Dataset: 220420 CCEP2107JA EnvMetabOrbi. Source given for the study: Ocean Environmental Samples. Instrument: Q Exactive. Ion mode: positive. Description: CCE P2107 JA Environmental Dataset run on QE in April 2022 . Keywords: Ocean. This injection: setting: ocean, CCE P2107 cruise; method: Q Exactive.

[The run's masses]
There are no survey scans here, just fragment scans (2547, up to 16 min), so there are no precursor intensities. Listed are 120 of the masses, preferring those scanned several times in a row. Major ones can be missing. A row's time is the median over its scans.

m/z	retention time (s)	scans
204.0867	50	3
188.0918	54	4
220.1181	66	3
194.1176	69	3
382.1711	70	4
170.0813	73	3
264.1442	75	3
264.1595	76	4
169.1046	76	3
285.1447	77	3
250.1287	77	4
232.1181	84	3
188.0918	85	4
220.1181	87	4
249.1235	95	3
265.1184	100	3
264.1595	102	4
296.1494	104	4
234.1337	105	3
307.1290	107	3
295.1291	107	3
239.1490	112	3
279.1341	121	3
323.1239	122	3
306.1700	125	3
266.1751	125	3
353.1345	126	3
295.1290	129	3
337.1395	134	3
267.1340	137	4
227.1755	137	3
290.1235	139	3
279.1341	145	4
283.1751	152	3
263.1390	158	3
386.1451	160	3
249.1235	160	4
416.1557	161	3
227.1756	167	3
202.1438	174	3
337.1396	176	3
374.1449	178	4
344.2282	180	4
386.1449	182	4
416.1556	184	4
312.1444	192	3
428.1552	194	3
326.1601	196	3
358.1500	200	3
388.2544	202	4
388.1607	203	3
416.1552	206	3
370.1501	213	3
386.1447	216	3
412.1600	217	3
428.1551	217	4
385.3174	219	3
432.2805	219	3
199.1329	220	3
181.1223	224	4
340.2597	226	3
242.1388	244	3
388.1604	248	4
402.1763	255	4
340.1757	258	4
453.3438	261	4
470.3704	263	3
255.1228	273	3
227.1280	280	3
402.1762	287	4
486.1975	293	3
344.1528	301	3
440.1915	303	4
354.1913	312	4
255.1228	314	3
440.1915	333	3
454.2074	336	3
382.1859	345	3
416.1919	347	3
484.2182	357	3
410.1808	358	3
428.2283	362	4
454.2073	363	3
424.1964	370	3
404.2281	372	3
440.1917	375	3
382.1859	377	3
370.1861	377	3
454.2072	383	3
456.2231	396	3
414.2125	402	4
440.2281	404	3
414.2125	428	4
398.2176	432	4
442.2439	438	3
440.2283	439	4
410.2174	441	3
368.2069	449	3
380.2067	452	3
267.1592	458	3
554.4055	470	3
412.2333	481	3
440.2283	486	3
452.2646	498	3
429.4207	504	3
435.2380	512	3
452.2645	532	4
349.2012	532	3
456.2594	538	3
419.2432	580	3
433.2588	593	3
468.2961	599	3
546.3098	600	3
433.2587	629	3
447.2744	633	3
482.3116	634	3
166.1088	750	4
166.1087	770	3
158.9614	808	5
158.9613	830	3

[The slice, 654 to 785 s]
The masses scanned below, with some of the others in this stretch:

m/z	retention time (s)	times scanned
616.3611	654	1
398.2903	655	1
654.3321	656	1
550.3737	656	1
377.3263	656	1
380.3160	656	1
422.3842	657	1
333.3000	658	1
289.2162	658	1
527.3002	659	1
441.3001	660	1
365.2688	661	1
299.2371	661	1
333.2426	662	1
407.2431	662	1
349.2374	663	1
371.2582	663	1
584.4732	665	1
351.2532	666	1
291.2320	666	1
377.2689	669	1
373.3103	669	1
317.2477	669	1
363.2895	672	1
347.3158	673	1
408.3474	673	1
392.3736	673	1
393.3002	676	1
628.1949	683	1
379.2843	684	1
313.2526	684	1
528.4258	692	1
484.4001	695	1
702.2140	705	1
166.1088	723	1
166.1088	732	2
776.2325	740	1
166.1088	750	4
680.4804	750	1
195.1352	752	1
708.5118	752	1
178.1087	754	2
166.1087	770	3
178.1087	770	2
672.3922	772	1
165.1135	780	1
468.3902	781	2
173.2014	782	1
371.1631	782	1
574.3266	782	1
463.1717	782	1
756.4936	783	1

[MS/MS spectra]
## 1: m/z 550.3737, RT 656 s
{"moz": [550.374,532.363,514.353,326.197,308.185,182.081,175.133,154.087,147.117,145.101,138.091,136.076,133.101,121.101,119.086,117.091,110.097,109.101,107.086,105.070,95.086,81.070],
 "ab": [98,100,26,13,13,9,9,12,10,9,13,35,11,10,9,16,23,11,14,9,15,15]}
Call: Tentative composition C31H52NO7+.
Annotated peaks: 550.374 = C31H52NO7+ (precursor); 532.363 = C31H50NO6+ (H2O lost); 514.353 = C31H48NO5+ (2 H2O lost); 326.197 = C17H28NO5+; 308.185 = C17H26NO4+; 182.081 = C9H12NO3+; 175.133 = C9H19O3+; 154.087 = C8H12NO2+; 147.117 = C11H15+; 138.091 = C8H12NO+; 136.076 = C8H10NO+; 121.101 = C9H13+; 119.086 = C9H11+; 117.091 = C6H13O2+; 110.097 = C7H12N+; 109.101 = C8H13+; 107.086 = C8H11+; 105.070 = C8H9+; 95.086 = C7H11+; 81.070 = C6H9+

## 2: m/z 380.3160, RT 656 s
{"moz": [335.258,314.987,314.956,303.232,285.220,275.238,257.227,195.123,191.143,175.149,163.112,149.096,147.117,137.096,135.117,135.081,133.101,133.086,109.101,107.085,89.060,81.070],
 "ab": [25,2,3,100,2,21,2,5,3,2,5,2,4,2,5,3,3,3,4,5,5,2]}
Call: Composition C23H42NO3+; not identified further.
Annotated peaks: 335.258 = C21H35O3+ (C2H7N lost); 303.232 = C20H31O2+; 275.238 = C19H31O+ (C4H11NO2 lost); 163.112 = C11H15O+; 147.117 = C11H15+; 135.117 = C10H15+; 107.085 = C8H11+

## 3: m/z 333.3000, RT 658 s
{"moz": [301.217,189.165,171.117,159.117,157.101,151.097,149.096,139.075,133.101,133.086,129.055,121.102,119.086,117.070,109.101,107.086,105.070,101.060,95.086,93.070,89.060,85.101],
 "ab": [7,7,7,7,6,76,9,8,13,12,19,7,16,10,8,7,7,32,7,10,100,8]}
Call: Likely formula C19H40O4 ([M+H]+, ion C19H41O4+). Likely class: Organooxygen compounds.
Annotated peaks: 151.097 = C6H15O4+ (C13H26 lost); 121.102 = C9H13+; 119.086 = C9H11+; 109.101 = C8H13+; 107.086 = C8H11+; 105.070 = C8H9+; 101.060 = C5H9O2+; 95.086 = C7H11+; 93.070 = C7H9+; 85.101 = C6H13+
Possible structures for C19H40O4 [M+H]+ (probability): 51% 2-[2-(2-tridecoxyethoxy)ethoxy]ethanol, CCCCCCCCCCCCCOCCOCCOCCO; 49% other

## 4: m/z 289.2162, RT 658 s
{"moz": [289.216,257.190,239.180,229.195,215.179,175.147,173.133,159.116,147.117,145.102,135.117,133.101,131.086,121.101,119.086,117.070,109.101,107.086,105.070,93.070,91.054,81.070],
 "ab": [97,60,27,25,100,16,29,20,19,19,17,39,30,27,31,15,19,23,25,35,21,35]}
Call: Composition C19H29O2+; not identified further.
Annotated peaks: 289.216 = C19H29O2+ (precursor); 257.190 = C18H25O+ (CH4O lost); 239.180 = C18H23+; 229.195 = C17H25+ (C2H4O2 lost); 215.179 = C16H23+ (C3H6O2 lost); 175.147 = C13H19+ (C6H10O2 lost); 173.133 = C13H17+ (C6H12O2 lost); 159.116 = C12H15+ (C7H14O2 lost); 147.117 = C11H15+ (C8H14O2 lost); 135.117 = C10H15+ (C9H14O2 lost); 121.101 = C9H13+ (C10H16O2 lost); 119.086 = C9H11+ (C10H18O2 lost); 117.070 = C9H9+ (C10H20O2 lost); 109.101 = C8H13+ (C11H16O2 lost); 107.086 = C8H11+ (C11H18O2 lost); 105.070 = C8H9+ (C11H20O2 lost); 93.070 = C7H9+ (C12H20O2 lost); 91.054 = C7H7+ (C12H22O2 lost); 81.070 = C6H9+

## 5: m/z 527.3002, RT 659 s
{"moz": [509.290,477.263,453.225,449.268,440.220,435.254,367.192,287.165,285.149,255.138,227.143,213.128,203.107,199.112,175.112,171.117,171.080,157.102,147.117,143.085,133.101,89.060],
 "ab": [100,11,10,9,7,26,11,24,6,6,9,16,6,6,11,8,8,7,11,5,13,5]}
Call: Composition C31H43O7+; not identified further.
Annotated peaks: 509.290 = C31H41O6+ (H2O lost); 477.263 = C30H37O5+; 449.268 = C29H37O4+ (C2H6O3 lost); 435.254 = C28H35O4+ (C3H8O3 lost); 367.192 = C23H27O4+ (C8H16O3 lost); 287.165 = C18H23O3+; 285.149 = C18H21O3+; 255.138 = C17H19O2+; 227.143 = C16H19O+; 213.128 = C15H17O+; 203.107 = C13H15O2+; 199.112 = C14H15O+; 175.112 = C12H15O+; 171.117 = C13H15+; 171.080 = C12H11O+; 157.102 = C12H13+; 147.117 = C11H15+; 143.085 = C11H11+

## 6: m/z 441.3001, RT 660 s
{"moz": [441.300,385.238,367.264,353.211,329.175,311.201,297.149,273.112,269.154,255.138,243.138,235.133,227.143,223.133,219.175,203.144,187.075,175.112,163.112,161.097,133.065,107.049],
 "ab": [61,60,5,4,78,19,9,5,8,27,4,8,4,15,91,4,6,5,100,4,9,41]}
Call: Composition C28H41O4+; not identified further.
Annotated peaks: 441.300 = C28H41O4+ (precursor); 385.238 = C24H33O4+ (C4H8 lost); 367.264 = C25H35O2+ (C3H6O2 lost); 329.175 = C20H25O4+ (C8H16 lost); 311.201 = C21H27O2+ (C7H14O2 lost); 297.149 = C19H21O3+ (C9H20O lost); 273.112 = C16H17O4+ (C12H24 lost); 269.154 = C18H21O2+ (C10H20O2 lost); 255.138 = C17H19O2+ (C11H22O2 lost); 243.138 = C16H19O2+ (C12H22O2 lost); 235.133 = C14H19O3+; 227.143 = C16H19O+; 223.133 = C13H19O3+; 219.175 = C15H23O+; 187.075 = C12H11O2+; 175.112 = C12H15O+; 163.112 = C11H15O+; 133.065 = C9H9O+; 107.049 = C7H7O+

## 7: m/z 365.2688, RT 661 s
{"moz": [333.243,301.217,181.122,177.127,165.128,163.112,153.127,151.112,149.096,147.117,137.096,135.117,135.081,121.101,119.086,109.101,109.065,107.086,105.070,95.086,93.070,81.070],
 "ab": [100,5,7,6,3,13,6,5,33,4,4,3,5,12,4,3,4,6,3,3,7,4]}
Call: Composition C22H37O4+; not identified further.
Annotated peaks: 333.243 = C21H33O3+ (CH4O lost); 301.217 = C20H29O2+; 181.122 = C11H17O2+ (C11H20O2 lost); 177.127 = C12H17O+ (C10H20O3 lost); 163.112 = C11H15O+; 153.127 = C10H17O+; 151.112 = C10H15O+; 147.117 = C11H15+; 135.081 = C9H11O+; 121.101 = C9H13+; 107.086 = C8H11+; 93.070 = C7H9+; 81.070 = C6H9+

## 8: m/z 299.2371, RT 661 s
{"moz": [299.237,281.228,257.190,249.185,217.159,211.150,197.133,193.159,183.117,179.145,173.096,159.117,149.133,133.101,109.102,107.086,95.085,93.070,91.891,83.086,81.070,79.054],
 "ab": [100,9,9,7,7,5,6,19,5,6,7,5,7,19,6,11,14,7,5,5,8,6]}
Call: Composition C21H31O+; not identified further.
Annotated peaks: 299.237 = C21H31O+ (precursor); 257.190 = C18H25O+ (C3H6 lost); 217.159 = C15H21O+ (C6H10 lost); 197.133 = C15H17+ (C6H14O lost); 193.159 = C13H21O+ (C8H10 lost); 183.117 = C14H15+ (C7H16O lost); 173.096 = C12H13O+ (C9H18 lost); 159.117 = C12H15+ (C9H16O lost); 149.133 = C11H17+ (C10H14O lost); 109.102 = C8H13+ (C13H18O lost); 107.086 = C8H11+ (C13H20O lost); 95.085 = C7H11+; 93.070 = C7H9+; 83.086 = C6H11+; 81.070 = C6H9+; 79.054 = C6H7+

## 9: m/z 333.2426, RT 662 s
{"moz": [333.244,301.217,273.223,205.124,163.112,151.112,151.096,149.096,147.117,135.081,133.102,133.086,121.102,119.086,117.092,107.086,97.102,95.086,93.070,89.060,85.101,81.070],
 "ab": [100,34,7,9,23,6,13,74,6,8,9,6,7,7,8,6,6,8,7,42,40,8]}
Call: Composition C21H33O3+; not identified further.
Annotated peaks: 333.244 = C21H33O3+ (precursor); 301.217 = C20H29O2+ (CH4O lost); 163.112 = C11H15O+ (C10H18O2 lost); 151.112 = C10H15O+ (C11H18O2 lost); 147.117 = C11H15+ (C10H18O3 lost); 135.081 = C9H11O+ (C12H22O2 lost); 121.102 = C9H13+; 119.086 = C9H11+; 117.092 = C6H13O2+; 107.086 = C8H11+; 97.102 = C7H13+; 95.086 = C7H11+; 93.070 = C7H9+; 85.101 = C6H13+; 81.070 = C6H9+

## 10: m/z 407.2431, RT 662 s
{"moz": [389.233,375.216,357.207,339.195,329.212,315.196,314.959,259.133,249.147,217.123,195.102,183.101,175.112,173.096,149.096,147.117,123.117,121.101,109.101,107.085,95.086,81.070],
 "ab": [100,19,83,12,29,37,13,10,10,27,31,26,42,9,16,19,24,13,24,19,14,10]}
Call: Composition C23H35O6+; not identified further.
Annotated peaks: 389.233 = C23H33O5+ (H2O lost); 375.216 = C22H31O5+ (CH4O lost); 357.207 = C22H29O4+; 339.195 = C22H27O3+; 329.212 = C21H29O3+ (C2H6O3 lost); 315.196 = C20H27O3+ (C3H8O3 lost); 259.133 = C16H19O3+ (C7H16O3 lost); 217.123 = C14H17O2+ (C9H18O4 lost); 195.102 = C11H15O3+; 183.101 = C10H15O3+; 175.112 = C12H15O+; 173.096 = C12H13O+; 147.117 = C11H15+; 123.117 = C9H15+; 121.101 = C9H13+; 109.101 = C8H13+; 107.085 = C8H11+; 95.086 = C7H11+; 81.070 = C6H9+

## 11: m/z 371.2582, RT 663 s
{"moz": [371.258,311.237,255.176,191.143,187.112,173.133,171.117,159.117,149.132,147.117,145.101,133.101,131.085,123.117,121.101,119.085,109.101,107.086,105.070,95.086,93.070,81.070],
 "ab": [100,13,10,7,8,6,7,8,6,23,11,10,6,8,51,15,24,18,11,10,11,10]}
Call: Composition C24H35O3+; not identified further.
Annotated peaks: 371.258 = C24H35O3+ (precursor); 311.237 = C22H31O+ (C2H4O2 lost); 255.176 = C18H23O+ (C6H12O2 lost); 191.143 = C13H19O+ (C11H16O2 lost); 187.112 = C13H15O+ (C11H20O2 lost); 173.133 = C13H17+ (C11H18O3 lost); 171.117 = C13H15+; 159.117 = C12H15+; 149.132 = C11H17+; 147.117 = C11H15+; 123.117 = C9H15+; 121.101 = C9H13+; 119.085 = C9H11+; 109.101 = C8H13+; 107.086 = C8H11+; 105.070 = C8H9+; 95.086 = C7H11+; 93.070 = C7H9+; 81.070 = C6H9+

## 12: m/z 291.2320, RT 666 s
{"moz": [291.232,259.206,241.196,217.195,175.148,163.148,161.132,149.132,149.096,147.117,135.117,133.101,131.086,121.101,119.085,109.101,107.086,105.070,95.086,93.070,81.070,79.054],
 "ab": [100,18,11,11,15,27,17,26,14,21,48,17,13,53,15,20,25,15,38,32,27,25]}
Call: Composition C19H31O2+; not identified further.
Annotated peaks: 291.232 = C19H31O2+ (precursor); 259.206 = C18H27O+ (CH4O lost); 241.196 = C18H25+; 217.195 = C16H25+ (C3H6O2 lost); 175.148 = C13H19+ (C6H12O2 lost); 163.148 = C12H19+ (C7H12O2 lost); 161.132 = C12H17+ (C7H14O2 lost); 149.132 = C11H17+ (C8H14O2 lost); 147.117 = C11H15+ (C8H16O2 lost); 135.117 = C10H15+ (C9H16O2 lost); 121.101 = C9H13+ (C10H18O2 lost); 119.085 = C9H11+ (C10H20O2 lost); 109.101 = C8H13+ (C11H18O2 lost); 107.086 = C8H11+ (C11H20O2 lost); 105.070 = C8H9+ (C11H22O2 lost); 95.086 = C7H11+ (C12H20O2 lost); 93.070 = C7H9+ (C12H22O2 lost); 81.070 = C6H9+; 79.054 = C6H7+

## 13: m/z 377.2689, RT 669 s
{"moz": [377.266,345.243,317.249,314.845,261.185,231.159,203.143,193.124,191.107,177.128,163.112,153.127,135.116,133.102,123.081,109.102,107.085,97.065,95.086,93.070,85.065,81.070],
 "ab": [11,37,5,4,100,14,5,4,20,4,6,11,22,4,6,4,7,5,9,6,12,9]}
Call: Composition C23H37O4+; not identified further.
Annotated peaks: 377.266 = C23H37O4+ (precursor); 345.243 = C22H33O3+ (CH4O lost); 261.185 = C17H25O2+ (C6H12O2 lost); 231.159 = C12H23O4+ (C11H14 lost); 203.143 = C14H19O+ (C9H18O3 lost); 191.107 = C12H15O2+ (C11H22O2 lost); 177.128 = C12H17O+; 163.112 = C11H15O+; 153.127 = C10H17O+; 135.116 = C10H15+; 123.081 = C8H11O+; 109.102 = C8H13+; 107.085 = C8H11+; 97.065 = C6H9O+; 95.086 = C7H11+; 93.070 = C7H9+; 85.065 = C5H9O+; 81.070 = C6H9+

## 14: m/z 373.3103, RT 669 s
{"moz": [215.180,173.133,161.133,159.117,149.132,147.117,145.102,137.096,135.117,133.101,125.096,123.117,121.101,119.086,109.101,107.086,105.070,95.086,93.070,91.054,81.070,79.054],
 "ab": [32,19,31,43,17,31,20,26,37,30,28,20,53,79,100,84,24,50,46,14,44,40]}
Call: Composition C25H41O2+; not identified further.
Annotated peaks: 215.180 = C16H23+ (C9H18O2 lost); 173.133 = C13H17+; 161.133 = C12H17+; 159.117 = C12H15+; 149.132 = C11H17+; 147.117 = C11H15+; 137.096 = C9H13O+; 135.117 = C10H15+; 125.096 = C8H13O+; 123.117 = C9H15+; 121.101 = C9H13+; 119.086 = C9H11+; 109.101 = C8H13+; 107.086 = C8H11+; 105.070 = C8H9+; 95.086 = C7H11+; 93.070 = C7H9+; 91.054 = C7H7+; 81.070 = C6H9+; 79.054 = C6H7+

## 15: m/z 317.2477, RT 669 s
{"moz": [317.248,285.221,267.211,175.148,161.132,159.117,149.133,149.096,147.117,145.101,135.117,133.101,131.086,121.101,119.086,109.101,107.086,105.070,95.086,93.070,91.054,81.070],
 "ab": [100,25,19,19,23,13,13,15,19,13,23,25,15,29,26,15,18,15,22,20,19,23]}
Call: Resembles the [M+H]+ spectrum of FA 20:5 (m/z 303.2319); the precursor differs by +CH2. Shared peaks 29, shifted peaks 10. So [M+H]+ of C21H32O2. Most simply one more CH2 (methylated form or homolog), position undetermined. The link is tentative.
Annotated peaks: 317.248 = C21H33O2+ (precursor); 285.221 = C20H29O+ (CH4O lost); 267.211 = C20H27+; 175.148 = C13H19+ (C8H14O2 lost); 161.132 = C12H17+ (C9H16O2 lost); 159.117 = C12H15+ (C9H18O2 lost); 149.133 = C11H17+ (C10H16O2 lost); 147.117 = C11H15+ (C10H18O2 lost); 135.117 = C10H15+ (C11H18O2 lost); 121.101 = C9H13+ (C12H20O2 lost); 119.086 = C9H11+ (C12H22O2 lost); 109.101 = C8H13+; 107.086 = C8H11+; 105.070 = C8H9+; 95.086 = C7H11+; 93.070 = C7H9+; 91.054 = C7H7+; 81.070 = C6H9+

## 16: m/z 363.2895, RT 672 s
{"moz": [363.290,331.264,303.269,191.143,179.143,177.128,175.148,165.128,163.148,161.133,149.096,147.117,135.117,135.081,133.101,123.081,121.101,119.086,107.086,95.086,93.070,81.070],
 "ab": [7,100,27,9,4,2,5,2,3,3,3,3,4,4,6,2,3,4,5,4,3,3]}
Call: Composition C23H39O3+; not identified further.
Annotated peaks: 363.290 = C23H39O3+ (precursor); 331.264 = C22H35O2+ (CH4O lost); 303.269 = C21H35O+ (C2H4O2 lost); 191.143 = C13H19O+ (C10H20O2 lost); 175.148 = C13H19+ (C10H20O3 lost); 119.086 = C9H11+; 107.086 = C8H11+

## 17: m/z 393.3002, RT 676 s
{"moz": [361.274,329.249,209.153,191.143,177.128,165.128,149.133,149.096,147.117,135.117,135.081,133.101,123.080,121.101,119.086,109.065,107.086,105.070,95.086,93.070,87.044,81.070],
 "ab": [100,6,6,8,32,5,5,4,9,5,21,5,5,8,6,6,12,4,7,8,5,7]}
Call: Composition C24H41O4+; not identified further.
Annotated peaks: 361.274 = C23H37O3+ (CH4O lost); 329.249 = C22H33O2+; 209.153 = C13H21O2+ (C11H20O2 lost); 191.143 = C13H19O+; 177.128 = C12H17O+; 165.128 = C11H17O+; 149.133 = C11H17+; 147.117 = C11H15+; 135.117 = C10H15+; 135.081 = C9H11O+; 123.080 = C8H11O+; 121.101 = C9H13+; 119.086 = C9H11+; 109.065 = C7H9O+; 107.086 = C8H11+; 105.070 = C8H9+; 95.086 = C7H11+; 93.070 = C7H9+; 87.044 = C4H7O2+; 81.070 = C6H9+

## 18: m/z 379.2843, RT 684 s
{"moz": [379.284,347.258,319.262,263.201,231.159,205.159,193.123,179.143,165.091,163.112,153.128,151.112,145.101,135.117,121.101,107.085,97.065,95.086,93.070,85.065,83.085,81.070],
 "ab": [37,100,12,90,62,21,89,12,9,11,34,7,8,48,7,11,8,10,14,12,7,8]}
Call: Composition C23H39O4+; not identified further.
Annotated peaks: 379.284 = C23H39O4+ (precursor); 347.258 = C22H35O3+ (CH4O lost); 263.201 = C17H27O2+ (C6H12O2 lost); 231.159 = C12H23O4+ (C11H16 lost); 205.159 = C14H21O+ (C9H18O3 lost); 193.123 = C12H17O2+ (C11H22O2 lost); 179.143 = C12H19O+; 165.091 = C10H13O2+; 163.112 = C11H15O+; 153.128 = C10H17O+; 151.112 = C10H15O+; 135.117 = C10H15+; 121.101 = C9H13+; 107.085 = C8H11+; 97.065 = C6H9O+; 95.086 = C7H11+; 93.070 = C7H9+; 85.065 = C5H9O+; 83.085 = C6H11+; 81.070 = C6H9+

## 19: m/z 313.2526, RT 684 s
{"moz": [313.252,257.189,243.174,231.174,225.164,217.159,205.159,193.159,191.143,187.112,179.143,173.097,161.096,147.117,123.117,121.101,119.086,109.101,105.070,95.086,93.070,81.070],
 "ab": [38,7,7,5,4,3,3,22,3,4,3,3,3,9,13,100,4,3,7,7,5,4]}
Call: Composition C22H33O+; not identified further.
Annotated peaks: 313.252 = C22H33O+ (precursor); 257.189 = C18H25O+ (C4H8 lost); 243.174 = C17H23O+ (C5H10 lost); 231.174 = C16H23O+ (C6H10 lost); 193.159 = C13H21O+ (C9H12 lost); 187.112 = C13H15O+ (C9H18 lost); 147.117 = C11H15+ (C11H18O lost); 123.117 = C9H15+ (C13H18O lost); 121.101 = C9H13+ (C13H20O lost); 105.070 = C8H9+; 95.086 = C7H11+; 93.070 = C7H9+
Possible structures for C22H32O [M+H]+ (probability): 6% C=C(C)C1CCC(C)=CC1c1c(C)cc(CCCCC)cc1O; 5% CCCCCc1cc(C)c2c(c1)OC(C)(C)C1CCC(C)=CC21; 89% other

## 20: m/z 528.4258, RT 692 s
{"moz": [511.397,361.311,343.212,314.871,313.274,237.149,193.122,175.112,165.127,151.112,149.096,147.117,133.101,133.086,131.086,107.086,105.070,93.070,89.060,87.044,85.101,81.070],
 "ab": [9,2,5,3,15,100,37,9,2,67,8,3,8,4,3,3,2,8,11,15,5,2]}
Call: Likely formula C30H54O6 ([M+NH4]+, ion C30H58NO6+).
Annotated peaks: 343.212 = C18H31O6+ (C12H27N lost); 313.274 = C19H37O3+; 237.149 = C14H21O3+; 193.122 = C12H17O2+; 175.112 = C12H15O+; 151.112 = C10H15O+; 93.070 = C7H9+; 87.044 = C4H7O2+; 85.101 = C6H13+
Possible structures for C30H54O6 [M+NH4]+ (probability): 13% CCC=CCC1C(=O)CCC1CC(=O)OCCOCCOCCOCCCCCCCCCCCC (in silico); 87% other

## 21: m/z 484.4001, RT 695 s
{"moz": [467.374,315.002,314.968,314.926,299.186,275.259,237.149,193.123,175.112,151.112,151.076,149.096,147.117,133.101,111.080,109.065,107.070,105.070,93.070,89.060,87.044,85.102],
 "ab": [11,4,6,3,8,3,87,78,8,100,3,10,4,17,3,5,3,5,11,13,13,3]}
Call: Composition C28H54NO5+; not identified further.
Annotated peaks: 467.374 = C28H51O5+ (NH3 lost); 299.186 = C16H27O5+ (C12H27N lost); 237.149 = C14H21O3+; 193.123 = C12H17O2+; 175.112 = C12H15O+; 151.112 = C10H15O+; 147.117 = C11H15+; 109.065 = C7H9O+; 105.070 = C8H9+; 93.070 = C7H9+; 87.044 = C4H7O2+

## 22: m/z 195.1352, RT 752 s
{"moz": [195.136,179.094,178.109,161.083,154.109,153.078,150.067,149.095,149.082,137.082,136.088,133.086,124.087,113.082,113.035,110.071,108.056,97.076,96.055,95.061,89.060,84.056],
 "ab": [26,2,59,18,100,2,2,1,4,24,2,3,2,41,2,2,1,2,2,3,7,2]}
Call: Composition C8H15N6+; not identified further.
Annotated peaks: 195.136 = C8H15N6+ (precursor); 178.109 = C8H12N5+ (NH3 lost); 154.109 = C6H12N5+ (C2H3N lost); 137.082 = C6H9N4+ (C2H6N2 lost); 113.082 = C4H9N4+ (C4H6N2 lost)

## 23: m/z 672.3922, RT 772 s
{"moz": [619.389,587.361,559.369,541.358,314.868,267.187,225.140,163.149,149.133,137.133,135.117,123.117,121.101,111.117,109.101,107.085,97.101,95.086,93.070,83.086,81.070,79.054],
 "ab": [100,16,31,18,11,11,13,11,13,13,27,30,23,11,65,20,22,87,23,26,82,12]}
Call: By mass alone: 163.149 C12H19+, 149.133 C11H17+, 137.133 C10H17+, 135.117 C10H15+, 123.117 C9H15+, 121.101 C9H13+, 111.117 C8H15+, 109.101 C8H13+, 107.085 C8H11+, 97.101 C7H13+, 95.086 C7H11+, 93.070 C7H9+, 83.086 C6H11+, 81.070 C6H9+, 79.054 C6H7+.

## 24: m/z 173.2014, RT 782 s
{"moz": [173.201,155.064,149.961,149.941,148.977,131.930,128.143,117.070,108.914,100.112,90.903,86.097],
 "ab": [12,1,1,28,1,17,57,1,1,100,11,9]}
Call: Likely formula C10H24N2 ([M+H]+, ion C10H25N2+).
Annotated peaks: 173.201 = C10H25N2+ (precursor); 128.143 = C8H18N+ (C2H7N lost); 100.112 = C6H14N+ (C4H11N lost); 86.097 = C5H12N+ (C5H13N lost)

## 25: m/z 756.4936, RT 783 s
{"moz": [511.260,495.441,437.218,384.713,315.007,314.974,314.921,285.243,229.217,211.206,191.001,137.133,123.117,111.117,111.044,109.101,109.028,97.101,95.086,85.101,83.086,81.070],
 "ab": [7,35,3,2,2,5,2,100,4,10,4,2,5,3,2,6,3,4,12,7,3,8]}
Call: sulfoquinovosyldiacylglycerol; SQDG 14:0_14:0; C37H70O12S; [M+NH4]+.
Annotated peaks: 495.441 = C31H59O4+; 285.243 = C17H33O3+; 229.217 = C14H29O2+; 211.206 = C14H27O+; 123.117 = C9H15+; 109.101 = C8H13+; 97.101 = C7H13+; 95.086 = C7H11+; 85.101 = C6H13+; 81.070 = C6H9+

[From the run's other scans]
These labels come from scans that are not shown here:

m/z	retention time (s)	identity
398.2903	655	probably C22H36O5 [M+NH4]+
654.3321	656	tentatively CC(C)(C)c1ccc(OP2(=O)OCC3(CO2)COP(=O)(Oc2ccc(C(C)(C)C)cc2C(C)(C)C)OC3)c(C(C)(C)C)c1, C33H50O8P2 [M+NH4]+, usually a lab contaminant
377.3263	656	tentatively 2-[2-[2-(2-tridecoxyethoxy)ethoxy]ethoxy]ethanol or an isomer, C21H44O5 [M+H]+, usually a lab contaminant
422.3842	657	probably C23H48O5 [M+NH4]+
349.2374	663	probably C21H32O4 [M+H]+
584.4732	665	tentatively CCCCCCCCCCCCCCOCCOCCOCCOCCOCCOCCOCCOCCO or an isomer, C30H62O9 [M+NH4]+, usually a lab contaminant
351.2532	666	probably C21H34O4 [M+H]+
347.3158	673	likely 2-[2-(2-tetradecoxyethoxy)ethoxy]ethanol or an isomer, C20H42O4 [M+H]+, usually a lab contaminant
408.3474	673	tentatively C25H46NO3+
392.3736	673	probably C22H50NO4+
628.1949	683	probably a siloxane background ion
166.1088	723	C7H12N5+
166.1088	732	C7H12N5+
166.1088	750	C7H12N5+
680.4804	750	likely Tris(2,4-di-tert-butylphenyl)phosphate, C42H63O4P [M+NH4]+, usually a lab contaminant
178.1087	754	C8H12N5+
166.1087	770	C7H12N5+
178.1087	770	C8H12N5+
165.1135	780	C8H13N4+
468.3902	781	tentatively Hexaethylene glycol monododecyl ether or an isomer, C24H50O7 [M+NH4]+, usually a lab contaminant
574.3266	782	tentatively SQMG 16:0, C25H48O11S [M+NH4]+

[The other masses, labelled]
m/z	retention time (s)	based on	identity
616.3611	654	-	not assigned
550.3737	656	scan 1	tentatively C31H52NO7+
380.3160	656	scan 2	C23H42NO3+
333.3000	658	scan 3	probably C19H40O4 [M+H]+
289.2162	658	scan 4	C19H29O2+
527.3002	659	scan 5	C31H43O7+
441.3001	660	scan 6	C28H41O4+
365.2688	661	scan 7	C22H37O4+
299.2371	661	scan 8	C21H31O+
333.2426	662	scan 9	C21H33O3+
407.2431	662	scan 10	C23H35O6+
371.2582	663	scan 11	C24H35O3+
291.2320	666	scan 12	C19H31O2+
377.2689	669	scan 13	C23H37O4+
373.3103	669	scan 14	C25H41O2+
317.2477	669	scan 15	probably C21H32O2 [M+H]+
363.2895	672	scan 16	C23H39O3+
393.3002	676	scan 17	C24H41O4+
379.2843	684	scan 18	C23H39O4+
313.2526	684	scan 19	C22H33O+
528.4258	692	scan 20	probably C30H54O6 [M+NH4]+
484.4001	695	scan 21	C28H54NO5+
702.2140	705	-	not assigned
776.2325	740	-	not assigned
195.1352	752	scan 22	C8H15N6+
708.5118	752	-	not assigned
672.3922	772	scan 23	not assigned
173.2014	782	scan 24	probably C10H24N2 [M+H]+
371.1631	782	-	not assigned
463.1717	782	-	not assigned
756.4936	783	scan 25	SQDG 14:0_14:0, C37H70O12S [M+NH4]+